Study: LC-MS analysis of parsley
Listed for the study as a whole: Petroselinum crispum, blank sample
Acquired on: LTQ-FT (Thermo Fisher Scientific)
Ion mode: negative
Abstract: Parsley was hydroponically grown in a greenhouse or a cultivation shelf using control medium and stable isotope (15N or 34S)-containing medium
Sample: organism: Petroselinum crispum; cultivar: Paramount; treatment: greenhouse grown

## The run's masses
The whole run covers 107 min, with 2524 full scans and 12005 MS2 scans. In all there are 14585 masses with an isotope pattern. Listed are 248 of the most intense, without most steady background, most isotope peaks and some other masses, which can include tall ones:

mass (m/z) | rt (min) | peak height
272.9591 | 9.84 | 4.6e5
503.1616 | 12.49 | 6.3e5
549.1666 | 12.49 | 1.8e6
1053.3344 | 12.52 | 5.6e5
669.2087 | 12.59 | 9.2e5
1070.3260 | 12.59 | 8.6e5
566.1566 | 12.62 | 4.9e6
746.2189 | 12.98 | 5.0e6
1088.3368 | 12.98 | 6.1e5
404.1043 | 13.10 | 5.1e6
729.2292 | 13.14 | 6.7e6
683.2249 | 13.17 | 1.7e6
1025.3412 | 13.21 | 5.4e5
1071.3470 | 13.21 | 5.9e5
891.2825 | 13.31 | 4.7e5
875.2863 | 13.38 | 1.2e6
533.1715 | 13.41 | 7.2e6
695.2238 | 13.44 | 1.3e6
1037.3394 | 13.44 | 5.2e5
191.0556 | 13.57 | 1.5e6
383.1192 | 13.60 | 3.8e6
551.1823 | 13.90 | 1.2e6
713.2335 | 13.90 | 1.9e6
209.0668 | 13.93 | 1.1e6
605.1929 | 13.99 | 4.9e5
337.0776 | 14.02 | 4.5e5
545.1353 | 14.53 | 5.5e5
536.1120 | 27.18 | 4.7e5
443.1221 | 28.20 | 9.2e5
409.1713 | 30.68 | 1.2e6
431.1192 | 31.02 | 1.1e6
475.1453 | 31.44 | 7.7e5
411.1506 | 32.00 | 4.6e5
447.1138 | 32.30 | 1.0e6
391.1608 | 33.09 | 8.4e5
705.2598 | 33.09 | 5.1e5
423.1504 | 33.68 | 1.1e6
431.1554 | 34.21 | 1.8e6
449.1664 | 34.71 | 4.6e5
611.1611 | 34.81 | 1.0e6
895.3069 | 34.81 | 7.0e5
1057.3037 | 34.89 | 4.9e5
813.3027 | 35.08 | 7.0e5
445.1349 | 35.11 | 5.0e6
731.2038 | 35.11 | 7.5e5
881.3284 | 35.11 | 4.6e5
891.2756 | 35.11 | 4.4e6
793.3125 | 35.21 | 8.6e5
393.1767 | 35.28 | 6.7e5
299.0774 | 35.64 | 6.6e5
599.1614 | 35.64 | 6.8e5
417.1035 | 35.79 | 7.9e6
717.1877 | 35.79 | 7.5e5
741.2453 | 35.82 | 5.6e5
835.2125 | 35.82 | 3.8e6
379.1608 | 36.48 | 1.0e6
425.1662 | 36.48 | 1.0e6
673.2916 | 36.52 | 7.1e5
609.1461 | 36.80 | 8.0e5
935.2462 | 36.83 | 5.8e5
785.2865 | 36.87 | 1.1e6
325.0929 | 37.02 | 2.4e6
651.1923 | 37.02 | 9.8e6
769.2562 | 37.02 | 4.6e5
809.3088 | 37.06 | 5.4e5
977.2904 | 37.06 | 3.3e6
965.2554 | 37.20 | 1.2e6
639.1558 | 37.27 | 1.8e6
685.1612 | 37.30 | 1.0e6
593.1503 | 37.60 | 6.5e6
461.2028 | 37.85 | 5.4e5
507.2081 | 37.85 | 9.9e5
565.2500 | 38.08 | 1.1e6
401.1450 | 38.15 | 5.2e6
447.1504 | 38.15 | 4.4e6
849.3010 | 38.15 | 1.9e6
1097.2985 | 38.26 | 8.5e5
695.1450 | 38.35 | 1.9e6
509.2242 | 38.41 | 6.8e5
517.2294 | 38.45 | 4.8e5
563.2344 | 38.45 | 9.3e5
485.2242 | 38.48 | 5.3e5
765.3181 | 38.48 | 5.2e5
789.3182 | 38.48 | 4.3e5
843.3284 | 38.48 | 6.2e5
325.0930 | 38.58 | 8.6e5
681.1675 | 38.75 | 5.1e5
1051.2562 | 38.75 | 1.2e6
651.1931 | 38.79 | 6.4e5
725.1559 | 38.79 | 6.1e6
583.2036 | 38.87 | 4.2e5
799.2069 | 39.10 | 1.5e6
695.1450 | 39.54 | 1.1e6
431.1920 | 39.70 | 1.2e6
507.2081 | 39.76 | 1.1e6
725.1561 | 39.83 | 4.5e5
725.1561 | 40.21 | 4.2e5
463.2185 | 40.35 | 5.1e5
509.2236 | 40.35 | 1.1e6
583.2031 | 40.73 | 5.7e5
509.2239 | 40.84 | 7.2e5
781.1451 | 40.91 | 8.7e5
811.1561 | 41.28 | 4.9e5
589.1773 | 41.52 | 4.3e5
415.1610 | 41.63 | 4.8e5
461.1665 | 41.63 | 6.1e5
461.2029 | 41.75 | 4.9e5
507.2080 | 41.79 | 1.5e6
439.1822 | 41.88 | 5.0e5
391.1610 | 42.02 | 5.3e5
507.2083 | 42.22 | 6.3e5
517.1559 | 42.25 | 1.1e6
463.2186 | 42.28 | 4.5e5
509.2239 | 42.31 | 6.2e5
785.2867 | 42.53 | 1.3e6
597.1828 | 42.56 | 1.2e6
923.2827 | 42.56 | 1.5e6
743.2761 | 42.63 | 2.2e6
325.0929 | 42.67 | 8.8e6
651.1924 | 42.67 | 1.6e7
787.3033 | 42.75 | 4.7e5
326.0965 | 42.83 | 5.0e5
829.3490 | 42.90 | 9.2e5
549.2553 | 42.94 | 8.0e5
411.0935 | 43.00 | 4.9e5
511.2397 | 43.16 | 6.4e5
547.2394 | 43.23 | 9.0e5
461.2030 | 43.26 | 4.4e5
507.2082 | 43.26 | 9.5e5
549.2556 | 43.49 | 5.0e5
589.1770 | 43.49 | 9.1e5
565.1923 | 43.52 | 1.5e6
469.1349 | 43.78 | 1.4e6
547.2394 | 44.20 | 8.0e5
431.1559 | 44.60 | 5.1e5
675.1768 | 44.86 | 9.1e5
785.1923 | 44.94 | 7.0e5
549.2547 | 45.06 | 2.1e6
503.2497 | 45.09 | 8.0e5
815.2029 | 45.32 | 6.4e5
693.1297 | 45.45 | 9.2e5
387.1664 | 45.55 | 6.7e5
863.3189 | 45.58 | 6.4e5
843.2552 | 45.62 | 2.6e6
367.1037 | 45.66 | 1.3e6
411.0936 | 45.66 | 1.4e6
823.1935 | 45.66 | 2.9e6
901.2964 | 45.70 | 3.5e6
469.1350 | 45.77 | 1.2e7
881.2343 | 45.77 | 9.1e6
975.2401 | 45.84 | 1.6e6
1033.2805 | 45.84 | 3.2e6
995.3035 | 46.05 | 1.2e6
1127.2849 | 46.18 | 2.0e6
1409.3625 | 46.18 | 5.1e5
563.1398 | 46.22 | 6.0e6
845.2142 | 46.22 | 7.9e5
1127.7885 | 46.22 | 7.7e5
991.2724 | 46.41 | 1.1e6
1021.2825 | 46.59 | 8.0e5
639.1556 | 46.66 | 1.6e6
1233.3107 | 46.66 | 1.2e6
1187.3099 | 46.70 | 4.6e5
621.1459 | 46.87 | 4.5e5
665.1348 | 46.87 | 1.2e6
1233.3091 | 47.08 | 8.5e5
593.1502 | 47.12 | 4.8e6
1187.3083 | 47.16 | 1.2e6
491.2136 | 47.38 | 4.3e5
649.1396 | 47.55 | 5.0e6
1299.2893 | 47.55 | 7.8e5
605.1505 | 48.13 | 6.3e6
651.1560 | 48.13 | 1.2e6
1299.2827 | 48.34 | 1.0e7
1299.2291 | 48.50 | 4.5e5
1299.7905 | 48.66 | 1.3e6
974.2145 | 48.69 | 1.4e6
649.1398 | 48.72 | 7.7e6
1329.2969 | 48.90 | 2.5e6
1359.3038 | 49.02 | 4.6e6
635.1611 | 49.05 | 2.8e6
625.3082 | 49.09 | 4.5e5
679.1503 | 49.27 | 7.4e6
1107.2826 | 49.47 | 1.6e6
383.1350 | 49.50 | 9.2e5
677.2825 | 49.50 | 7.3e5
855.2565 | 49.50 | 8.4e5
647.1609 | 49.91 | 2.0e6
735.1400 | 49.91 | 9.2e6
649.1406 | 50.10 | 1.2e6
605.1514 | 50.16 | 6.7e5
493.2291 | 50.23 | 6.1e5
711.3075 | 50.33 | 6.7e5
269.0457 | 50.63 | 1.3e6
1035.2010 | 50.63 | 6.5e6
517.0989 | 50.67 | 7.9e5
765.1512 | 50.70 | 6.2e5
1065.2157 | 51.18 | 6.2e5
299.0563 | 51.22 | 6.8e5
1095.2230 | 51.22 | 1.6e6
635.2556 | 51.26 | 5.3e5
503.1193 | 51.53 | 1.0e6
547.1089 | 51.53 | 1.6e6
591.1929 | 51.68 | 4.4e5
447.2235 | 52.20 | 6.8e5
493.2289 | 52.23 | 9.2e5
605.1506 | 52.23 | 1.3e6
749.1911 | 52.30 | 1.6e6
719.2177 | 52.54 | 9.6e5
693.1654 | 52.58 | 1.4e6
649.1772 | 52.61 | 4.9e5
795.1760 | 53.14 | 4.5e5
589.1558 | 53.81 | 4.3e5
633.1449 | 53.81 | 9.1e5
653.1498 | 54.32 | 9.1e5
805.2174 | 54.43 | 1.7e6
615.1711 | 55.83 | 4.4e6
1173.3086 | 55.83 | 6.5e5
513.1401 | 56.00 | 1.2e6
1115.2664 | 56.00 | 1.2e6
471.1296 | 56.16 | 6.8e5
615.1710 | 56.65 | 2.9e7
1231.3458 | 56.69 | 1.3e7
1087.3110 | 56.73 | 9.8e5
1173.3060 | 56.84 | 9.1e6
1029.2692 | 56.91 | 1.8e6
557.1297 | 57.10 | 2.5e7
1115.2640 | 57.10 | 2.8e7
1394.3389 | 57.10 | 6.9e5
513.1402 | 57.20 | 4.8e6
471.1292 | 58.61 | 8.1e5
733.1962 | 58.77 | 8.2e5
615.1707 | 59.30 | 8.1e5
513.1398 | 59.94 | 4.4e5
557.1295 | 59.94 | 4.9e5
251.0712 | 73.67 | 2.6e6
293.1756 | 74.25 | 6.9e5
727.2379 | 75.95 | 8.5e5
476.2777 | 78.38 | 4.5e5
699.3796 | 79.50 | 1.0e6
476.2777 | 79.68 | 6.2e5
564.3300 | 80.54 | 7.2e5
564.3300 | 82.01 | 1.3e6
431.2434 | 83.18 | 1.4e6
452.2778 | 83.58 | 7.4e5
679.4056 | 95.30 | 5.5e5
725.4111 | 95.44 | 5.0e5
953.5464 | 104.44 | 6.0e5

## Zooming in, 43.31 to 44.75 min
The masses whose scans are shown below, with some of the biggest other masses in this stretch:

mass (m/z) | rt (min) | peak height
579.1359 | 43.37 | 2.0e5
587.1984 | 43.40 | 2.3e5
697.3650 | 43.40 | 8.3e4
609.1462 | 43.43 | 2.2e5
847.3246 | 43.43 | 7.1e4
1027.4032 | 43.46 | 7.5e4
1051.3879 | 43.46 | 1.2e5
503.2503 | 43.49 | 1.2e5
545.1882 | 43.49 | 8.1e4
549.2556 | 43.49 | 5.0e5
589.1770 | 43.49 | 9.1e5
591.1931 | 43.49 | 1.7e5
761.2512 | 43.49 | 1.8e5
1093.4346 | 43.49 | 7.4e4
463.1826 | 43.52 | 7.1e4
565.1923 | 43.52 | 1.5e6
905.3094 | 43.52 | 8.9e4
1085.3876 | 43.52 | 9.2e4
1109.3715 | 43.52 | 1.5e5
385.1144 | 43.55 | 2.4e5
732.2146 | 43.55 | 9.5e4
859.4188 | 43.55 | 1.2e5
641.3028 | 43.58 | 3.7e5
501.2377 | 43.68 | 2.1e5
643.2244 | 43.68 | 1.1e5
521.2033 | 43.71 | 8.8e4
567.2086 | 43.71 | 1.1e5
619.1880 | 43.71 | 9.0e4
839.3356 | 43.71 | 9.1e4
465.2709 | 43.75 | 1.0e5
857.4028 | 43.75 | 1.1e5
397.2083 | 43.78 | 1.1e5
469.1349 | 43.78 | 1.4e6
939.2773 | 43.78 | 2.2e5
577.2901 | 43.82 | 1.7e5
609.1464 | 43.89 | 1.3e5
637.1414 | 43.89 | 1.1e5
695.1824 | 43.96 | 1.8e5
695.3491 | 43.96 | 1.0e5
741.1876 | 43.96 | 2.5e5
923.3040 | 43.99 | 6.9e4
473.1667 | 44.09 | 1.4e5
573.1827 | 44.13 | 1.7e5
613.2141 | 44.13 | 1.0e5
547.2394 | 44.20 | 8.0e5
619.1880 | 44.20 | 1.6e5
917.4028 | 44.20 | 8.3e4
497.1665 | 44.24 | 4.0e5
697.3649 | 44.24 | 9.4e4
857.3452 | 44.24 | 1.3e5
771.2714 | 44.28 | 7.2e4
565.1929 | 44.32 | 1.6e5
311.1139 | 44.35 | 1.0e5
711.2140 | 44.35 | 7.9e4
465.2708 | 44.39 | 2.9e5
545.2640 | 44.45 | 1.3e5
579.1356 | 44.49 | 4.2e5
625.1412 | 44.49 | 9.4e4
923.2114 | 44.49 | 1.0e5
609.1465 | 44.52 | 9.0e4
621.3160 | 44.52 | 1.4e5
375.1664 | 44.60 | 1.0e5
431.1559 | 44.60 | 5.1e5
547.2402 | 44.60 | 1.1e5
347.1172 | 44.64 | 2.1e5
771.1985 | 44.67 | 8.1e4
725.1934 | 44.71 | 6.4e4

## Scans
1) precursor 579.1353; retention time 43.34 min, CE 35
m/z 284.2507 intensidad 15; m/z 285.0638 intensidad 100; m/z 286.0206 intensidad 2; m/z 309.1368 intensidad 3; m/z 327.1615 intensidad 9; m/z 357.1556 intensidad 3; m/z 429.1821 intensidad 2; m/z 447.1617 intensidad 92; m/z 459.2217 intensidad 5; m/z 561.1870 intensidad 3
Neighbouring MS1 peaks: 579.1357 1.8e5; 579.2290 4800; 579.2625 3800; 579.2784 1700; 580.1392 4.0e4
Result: Best ion formula, uncertain: C26H27O15-. This ion alone may not settle the call.

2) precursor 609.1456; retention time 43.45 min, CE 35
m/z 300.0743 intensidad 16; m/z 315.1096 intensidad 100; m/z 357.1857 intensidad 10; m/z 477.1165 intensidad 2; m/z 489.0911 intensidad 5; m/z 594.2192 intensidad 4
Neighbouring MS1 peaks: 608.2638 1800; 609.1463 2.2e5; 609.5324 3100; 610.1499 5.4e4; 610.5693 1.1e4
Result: The ion is C27H29O16-. A better scan would help confirm this. Confidence 0.97.
Peak formulas, by exact mass: 315.1096 = C14H19O8-

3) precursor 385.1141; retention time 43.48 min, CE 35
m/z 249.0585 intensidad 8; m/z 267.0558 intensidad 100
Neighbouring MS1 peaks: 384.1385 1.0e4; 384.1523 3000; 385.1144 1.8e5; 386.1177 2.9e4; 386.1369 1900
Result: Best ion formula, uncertain: C17H21O10-. A better scan would help confirm this. Much of the strong signal is not assigned to this ion.

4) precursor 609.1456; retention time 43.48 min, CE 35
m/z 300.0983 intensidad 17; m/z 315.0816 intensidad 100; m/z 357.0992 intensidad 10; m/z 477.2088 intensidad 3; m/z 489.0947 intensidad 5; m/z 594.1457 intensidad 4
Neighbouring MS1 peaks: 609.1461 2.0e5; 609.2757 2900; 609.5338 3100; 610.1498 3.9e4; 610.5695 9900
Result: Best ion formula, uncertain: C27H29O16-. Confidence 0.70.
Peak formulas, by exact mass: 357.0992 = C19H17O7-

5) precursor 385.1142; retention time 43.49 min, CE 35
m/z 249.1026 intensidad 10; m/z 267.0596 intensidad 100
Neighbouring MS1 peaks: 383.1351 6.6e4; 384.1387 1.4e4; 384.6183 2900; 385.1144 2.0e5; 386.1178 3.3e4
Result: Best ion formula, uncertain: C17H21O10-. A better scan would help confirm this. Much of the strong signal is not assigned to this ion.

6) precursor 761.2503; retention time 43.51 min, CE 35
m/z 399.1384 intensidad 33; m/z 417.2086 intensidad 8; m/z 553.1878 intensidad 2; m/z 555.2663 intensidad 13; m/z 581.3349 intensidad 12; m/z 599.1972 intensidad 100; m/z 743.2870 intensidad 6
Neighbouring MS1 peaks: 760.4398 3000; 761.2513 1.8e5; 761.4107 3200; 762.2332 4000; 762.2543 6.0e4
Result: The ion is C33H45O20-. Confidence 0.96.
Peak formulas, by exact mass: 399.1384 = C29H19O2- | 417.2086 = C27H29O4- | 599.1972 = C27H35O15- (C6H10O5 lost)

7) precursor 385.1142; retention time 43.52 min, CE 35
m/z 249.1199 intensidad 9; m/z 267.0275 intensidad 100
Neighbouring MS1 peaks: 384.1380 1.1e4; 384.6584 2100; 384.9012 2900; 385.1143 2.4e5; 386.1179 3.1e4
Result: Best ion formula, uncertain: C17H21O10-. A better scan would help confirm this.

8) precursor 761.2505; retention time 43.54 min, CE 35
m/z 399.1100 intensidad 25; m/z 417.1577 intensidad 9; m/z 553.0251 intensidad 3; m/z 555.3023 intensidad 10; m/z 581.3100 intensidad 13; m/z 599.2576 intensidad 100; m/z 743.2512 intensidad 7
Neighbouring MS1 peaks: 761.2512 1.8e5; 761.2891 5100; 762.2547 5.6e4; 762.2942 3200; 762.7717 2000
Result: The ion is C33H45O20-. A better scan would help confirm this.

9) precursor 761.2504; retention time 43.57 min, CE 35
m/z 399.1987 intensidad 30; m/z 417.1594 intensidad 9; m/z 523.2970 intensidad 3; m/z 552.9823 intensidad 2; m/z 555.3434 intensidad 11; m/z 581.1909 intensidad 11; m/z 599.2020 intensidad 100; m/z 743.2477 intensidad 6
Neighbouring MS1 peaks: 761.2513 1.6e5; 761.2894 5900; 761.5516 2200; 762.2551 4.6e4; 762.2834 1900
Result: Best ion formula, uncertain: C33H45O20-.

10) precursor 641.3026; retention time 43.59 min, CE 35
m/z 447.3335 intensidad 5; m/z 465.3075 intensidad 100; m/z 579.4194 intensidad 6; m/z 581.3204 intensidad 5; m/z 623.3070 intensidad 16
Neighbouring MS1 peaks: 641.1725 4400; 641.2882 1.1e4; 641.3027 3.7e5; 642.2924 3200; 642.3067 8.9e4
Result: Candidate ion formulas, none certain: C28H49O16-, score 0.90. If C28H49O16-: peaks explained: 465.3075 C23H45O9-, 447.3335 C24H47O7-. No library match.

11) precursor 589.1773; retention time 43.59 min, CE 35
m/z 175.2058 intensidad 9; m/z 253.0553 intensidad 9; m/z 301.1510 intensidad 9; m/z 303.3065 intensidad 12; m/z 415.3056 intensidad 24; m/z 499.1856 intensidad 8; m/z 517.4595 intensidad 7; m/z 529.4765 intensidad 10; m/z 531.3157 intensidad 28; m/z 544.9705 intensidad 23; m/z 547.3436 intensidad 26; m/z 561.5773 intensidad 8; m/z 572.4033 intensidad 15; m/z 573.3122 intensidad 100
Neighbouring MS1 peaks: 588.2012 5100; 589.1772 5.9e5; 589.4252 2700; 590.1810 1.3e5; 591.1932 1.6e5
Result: Best ion formula, uncertain: C25H33O16-. Much of the strong signal is not assigned to this ion.

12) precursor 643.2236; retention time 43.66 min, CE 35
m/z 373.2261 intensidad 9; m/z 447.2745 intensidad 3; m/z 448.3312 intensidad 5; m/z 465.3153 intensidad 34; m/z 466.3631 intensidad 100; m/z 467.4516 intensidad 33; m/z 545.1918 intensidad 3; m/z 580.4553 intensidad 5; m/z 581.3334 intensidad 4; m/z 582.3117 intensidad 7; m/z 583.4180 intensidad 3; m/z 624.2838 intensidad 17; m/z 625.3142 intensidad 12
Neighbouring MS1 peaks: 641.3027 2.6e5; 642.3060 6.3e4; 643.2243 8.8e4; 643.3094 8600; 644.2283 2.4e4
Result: Best ion formula, uncertain: C29H39O16-. A better scan would help confirm this. Much of the strong signal is not assigned to this ion.

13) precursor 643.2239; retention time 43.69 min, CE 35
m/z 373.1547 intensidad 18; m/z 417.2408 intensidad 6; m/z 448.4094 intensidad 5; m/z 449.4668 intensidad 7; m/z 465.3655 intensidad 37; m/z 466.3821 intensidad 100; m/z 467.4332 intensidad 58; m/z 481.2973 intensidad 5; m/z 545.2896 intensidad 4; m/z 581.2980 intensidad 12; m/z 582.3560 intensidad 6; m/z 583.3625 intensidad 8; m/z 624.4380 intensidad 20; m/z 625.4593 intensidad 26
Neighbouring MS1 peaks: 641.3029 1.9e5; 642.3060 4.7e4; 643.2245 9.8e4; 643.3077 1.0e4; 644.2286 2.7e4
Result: Best ion formula, uncertain: C29H39O16-. Much of the strong signal is not assigned to this ion.

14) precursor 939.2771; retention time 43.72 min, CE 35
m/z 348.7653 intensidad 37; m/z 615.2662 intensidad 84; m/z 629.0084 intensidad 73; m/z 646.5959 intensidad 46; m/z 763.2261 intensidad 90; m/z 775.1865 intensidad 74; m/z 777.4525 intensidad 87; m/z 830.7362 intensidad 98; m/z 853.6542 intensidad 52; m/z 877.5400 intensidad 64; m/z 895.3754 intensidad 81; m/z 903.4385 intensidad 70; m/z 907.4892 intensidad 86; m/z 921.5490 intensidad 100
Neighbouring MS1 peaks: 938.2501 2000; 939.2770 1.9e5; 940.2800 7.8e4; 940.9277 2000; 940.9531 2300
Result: Best ion formula, uncertain: C42H51O24-. Much of the strong signal is not assigned to this ion.

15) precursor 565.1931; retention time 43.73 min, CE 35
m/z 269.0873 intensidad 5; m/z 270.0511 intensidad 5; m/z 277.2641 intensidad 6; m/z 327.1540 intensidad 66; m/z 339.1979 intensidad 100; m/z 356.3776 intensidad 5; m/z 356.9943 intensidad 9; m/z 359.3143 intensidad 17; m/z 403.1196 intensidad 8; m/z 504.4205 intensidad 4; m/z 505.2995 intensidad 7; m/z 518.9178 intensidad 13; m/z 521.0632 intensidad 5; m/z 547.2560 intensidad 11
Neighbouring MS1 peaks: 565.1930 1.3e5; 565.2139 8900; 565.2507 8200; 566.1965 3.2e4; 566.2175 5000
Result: Candidate ion formulas, none certain: C19H39N2O13P2-, score 0.13. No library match.

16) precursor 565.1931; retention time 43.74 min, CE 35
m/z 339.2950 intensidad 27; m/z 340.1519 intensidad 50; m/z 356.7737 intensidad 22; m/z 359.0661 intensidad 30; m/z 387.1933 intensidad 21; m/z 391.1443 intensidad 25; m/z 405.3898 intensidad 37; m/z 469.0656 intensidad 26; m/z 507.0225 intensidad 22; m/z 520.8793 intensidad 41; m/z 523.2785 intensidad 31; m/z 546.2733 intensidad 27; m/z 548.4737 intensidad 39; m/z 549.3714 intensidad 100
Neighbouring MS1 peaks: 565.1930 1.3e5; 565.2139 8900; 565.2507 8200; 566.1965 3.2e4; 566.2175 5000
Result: Best ion formula, uncertain: C27H33O13-. Much of the strong signal is not assigned to this ion.

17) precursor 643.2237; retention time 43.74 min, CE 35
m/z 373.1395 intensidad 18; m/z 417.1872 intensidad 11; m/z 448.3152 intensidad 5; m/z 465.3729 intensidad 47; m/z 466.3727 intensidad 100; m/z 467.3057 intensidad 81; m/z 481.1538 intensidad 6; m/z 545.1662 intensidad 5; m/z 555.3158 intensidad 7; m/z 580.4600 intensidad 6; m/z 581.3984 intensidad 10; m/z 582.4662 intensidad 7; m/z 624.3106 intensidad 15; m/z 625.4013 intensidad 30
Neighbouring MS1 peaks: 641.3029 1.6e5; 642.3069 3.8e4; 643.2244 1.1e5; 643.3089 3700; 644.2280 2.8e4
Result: Best ion formula, uncertain: C29H39O16-. A better scan would help confirm this. Much of the strong signal is not assigned to this ion.

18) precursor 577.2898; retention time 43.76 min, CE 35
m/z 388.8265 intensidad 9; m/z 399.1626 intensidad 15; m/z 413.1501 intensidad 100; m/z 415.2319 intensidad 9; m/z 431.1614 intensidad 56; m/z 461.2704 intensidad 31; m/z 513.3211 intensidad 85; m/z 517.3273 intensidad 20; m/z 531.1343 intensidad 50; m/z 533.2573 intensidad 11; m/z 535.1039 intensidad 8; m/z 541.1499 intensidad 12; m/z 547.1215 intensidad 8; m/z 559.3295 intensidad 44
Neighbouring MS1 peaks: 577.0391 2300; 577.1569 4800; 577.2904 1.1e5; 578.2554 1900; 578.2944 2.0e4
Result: Candidate ion formulas, none certain: C25H47N4O7P2-, score 0.30. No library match.

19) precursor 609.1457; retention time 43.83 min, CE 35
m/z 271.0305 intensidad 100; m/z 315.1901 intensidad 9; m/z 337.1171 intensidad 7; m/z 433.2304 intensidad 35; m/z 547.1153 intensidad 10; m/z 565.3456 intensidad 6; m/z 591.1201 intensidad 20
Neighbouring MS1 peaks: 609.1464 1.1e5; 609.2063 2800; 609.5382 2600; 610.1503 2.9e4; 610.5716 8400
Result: The ion is C27H29O16-. Confidence 0.99.
Peak formulas, by exact mass: 271.0305 = C7H11O11-
Possible structures for C27H30O16 [M-H]- (probability): RUTIN, CC1OC(OCC2OC(Oc3c(-c4ccc(O)c(O)c4)oc4cc(O)cc(O)c4c3=O)C(O)C(O)C2O)C(O)C(O)C1O, p=0.28 | something else, p=0.72

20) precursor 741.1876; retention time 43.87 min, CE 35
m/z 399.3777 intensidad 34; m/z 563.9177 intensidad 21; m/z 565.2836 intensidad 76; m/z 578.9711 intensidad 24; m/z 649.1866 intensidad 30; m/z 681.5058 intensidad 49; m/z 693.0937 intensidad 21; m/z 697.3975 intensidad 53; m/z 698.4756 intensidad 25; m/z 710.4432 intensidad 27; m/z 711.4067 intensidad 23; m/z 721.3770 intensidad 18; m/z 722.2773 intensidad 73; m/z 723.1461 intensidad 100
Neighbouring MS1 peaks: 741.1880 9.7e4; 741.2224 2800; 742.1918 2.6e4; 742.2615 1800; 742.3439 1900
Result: Best ion formula, uncertain: C32H37O20-. A better scan would help confirm this. Much of the strong signal is not assigned to this ion.

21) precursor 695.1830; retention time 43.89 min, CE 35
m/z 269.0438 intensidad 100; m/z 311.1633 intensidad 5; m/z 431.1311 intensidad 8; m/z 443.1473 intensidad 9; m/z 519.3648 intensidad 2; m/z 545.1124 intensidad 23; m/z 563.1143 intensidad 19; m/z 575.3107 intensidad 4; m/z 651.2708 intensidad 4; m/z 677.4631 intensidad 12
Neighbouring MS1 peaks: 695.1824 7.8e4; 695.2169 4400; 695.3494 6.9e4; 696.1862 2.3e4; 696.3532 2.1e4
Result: Best ion formula, uncertain: C31H35O18-. This ion alone may not settle the call. The spectrum may be mixed.

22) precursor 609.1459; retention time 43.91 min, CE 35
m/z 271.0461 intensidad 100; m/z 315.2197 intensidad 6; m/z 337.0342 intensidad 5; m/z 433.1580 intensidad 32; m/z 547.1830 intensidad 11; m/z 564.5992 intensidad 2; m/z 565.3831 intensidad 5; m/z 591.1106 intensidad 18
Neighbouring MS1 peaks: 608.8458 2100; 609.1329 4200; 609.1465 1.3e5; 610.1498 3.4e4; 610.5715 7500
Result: The ion is C27H29O16-. Confidence 0.99.
Peak formulas, by exact mass: 271.0461 = C11H11O8-
Possible structures for C27H30O16 [M-H]- (probability): RUTIN, CC1OC(OCC2OC(Oc3c(-c4ccc(O)c(O)c4)oc4cc(O)cc(O)c4c3=O)C(O)C(O)C2O)C(O)C(O)C1O, p=0.13 | Shomaside A, COc1cc(C=CC(=O)OC(C(=O)O)C(O)(Cc2ccc(O)c(O)c2)C(=O)O)ccc1OC1OC(CO)C(O)C(O)C1O, p=0.05 | something else, p=0.82

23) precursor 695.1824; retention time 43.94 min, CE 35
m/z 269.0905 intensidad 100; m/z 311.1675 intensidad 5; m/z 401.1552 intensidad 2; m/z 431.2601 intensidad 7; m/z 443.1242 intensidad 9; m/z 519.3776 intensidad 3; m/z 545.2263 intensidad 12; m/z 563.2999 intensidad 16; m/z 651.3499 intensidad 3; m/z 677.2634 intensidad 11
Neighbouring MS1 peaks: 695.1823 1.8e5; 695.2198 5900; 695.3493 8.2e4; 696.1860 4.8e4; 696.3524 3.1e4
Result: Best ion formula, uncertain: C31H35O18-. This ion alone may not settle the call. Much of the strong signal is not assigned to this ion.

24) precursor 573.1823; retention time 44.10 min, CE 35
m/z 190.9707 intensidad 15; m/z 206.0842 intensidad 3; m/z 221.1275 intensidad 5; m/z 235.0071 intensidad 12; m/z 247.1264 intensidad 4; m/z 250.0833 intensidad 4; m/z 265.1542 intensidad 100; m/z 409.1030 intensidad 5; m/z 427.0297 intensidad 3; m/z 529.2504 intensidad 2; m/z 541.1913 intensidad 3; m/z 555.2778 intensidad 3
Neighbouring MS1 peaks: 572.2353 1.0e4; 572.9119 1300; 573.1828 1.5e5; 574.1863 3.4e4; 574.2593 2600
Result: No formula scored well. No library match.

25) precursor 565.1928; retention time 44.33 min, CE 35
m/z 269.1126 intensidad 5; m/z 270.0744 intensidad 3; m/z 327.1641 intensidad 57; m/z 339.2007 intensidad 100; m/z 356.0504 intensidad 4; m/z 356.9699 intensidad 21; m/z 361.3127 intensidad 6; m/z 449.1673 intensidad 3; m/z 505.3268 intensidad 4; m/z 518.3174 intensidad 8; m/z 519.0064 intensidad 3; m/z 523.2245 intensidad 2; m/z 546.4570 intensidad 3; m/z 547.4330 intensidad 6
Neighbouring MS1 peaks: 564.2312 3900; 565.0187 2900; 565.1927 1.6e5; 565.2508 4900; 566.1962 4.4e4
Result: Best ion formula, uncertain: C27H33O13-.

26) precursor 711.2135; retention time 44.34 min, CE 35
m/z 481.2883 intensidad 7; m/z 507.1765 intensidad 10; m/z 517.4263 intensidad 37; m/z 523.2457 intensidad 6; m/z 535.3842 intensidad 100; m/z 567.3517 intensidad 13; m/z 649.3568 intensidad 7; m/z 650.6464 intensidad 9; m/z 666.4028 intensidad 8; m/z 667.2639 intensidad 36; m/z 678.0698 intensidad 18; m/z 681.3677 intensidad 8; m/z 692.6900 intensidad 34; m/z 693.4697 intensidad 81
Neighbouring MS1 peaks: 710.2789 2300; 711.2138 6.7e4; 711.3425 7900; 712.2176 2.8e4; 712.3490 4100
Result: Best ion formula, uncertain: C32H39O18-. Much of the strong signal is not assigned to this ion.

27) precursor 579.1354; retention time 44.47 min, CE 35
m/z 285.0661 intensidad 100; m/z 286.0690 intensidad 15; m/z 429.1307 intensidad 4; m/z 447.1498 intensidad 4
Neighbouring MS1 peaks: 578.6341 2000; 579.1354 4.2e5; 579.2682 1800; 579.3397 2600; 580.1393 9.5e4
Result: Best ion formula, uncertain: C26H27O15-. A better scan would help confirm this. Much of the strong signal is not assigned to this ion.

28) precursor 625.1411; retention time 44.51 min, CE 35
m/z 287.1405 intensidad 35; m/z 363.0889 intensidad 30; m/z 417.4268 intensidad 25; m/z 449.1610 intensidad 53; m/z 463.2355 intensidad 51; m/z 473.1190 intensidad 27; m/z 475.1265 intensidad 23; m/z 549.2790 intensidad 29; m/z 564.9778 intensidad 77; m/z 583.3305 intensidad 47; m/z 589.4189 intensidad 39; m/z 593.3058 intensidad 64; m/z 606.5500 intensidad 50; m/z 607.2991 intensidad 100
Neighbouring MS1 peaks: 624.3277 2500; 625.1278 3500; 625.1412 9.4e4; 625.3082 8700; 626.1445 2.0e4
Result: Best ion formula, uncertain: C27H29O17-. Much of the strong signal is not assigned to this ion.

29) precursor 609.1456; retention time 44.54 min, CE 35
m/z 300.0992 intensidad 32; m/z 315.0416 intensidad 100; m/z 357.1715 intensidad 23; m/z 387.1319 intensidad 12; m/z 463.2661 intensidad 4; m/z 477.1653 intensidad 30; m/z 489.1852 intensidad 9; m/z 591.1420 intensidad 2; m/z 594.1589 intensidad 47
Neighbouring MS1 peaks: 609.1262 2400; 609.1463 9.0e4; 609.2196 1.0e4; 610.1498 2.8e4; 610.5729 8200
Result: Best ion formula, uncertain: C27H29O16-. A better scan would help confirm this. Much of the strong signal is not assigned to this ion.

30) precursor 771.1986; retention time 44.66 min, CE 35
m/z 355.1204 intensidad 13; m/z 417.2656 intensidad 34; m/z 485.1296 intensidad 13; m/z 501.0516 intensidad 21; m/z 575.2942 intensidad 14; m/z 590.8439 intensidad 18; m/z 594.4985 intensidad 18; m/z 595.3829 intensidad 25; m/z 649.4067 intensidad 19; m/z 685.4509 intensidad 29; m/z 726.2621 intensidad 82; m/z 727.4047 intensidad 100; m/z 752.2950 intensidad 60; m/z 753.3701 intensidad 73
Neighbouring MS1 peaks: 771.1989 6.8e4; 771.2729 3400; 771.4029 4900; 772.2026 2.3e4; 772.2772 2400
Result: Best ion formula, uncertain: C33H39O21-. Much of the strong signal is not assigned to this ion.

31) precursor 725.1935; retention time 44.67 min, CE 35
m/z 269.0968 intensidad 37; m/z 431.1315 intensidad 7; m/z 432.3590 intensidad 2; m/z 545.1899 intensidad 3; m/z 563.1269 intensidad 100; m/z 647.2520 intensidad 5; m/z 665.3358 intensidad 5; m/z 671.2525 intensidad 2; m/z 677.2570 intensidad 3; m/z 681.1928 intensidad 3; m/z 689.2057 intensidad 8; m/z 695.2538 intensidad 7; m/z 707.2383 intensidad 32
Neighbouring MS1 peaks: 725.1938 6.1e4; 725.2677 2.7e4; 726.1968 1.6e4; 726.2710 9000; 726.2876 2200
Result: Best ion formula, uncertain: C32H37O19-. This ion alone may not settle the call. Confidence 0.76.
Peak formulas, by exact mass: 269.0968 = C20H13O- | 563.1269 = C22H27O17- (C10H10O2 lost)

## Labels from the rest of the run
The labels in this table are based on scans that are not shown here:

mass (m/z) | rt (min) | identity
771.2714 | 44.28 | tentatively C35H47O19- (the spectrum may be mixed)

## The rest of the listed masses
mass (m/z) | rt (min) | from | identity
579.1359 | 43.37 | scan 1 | tentatively C26H27O15-
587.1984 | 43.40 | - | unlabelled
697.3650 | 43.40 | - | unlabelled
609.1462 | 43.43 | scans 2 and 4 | probably C27H29O16-
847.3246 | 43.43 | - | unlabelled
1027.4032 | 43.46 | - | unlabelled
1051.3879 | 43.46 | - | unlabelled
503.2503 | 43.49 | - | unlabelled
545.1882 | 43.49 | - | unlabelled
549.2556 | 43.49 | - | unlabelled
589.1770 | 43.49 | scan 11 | tentatively C25H33O16- (the spectrum may be mixed)
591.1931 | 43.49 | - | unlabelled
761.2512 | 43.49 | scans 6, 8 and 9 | C33H45O20-
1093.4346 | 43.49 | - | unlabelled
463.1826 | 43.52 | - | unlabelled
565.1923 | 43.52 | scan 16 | tentatively C27H33O13- (the spectrum may be mixed)
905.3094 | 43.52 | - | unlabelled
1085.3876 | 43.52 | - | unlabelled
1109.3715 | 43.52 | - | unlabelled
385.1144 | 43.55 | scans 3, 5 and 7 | tentatively C17H21O10- (the spectrum may be mixed)
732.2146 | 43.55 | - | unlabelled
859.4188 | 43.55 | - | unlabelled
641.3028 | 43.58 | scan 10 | unlabelled
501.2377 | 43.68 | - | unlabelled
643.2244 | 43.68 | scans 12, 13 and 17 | tentatively C29H39O16- (the spectrum may be mixed)
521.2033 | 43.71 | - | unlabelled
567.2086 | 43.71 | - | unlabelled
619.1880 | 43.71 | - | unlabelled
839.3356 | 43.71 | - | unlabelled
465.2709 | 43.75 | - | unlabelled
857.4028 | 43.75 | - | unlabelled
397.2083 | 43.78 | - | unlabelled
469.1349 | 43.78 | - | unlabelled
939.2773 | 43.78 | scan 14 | tentatively C42H51O24- (the spectrum may be mixed)
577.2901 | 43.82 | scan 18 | unlabelled
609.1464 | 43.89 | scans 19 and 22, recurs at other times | C27H29O16- (perhaps background, or a peak's tail)
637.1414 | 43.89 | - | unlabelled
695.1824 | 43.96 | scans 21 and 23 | tentatively C31H35O18- (the spectrum may be mixed)
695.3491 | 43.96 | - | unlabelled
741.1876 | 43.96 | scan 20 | tentatively C32H37O20- (the spectrum may be mixed)
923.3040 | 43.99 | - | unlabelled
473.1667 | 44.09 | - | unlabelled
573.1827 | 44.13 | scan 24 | unlabelled
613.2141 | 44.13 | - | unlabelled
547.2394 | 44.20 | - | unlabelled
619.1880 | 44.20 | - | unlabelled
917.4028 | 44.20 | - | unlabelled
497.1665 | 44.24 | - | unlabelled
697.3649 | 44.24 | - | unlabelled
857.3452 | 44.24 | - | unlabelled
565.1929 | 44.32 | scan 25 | tentatively C27H33O13-
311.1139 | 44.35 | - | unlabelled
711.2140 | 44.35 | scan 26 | tentatively C32H39O18- (the spectrum may be mixed)
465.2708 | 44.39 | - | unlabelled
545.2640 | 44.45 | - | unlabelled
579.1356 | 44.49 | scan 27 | tentatively C26H27O15- (the spectrum may be mixed)
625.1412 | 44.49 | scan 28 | tentatively C27H29O17- (the spectrum may be mixed)
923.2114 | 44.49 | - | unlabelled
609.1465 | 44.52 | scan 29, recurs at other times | tentatively C27H29O16- (the spectrum may be mixed) (perhaps background, or a peak's tail)
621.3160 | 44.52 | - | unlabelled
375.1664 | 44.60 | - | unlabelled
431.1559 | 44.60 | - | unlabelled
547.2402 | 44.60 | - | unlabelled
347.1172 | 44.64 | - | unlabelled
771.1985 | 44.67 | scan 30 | tentatively C33H39O21- (the spectrum may be mixed)
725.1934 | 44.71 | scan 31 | tentatively C32H37O19-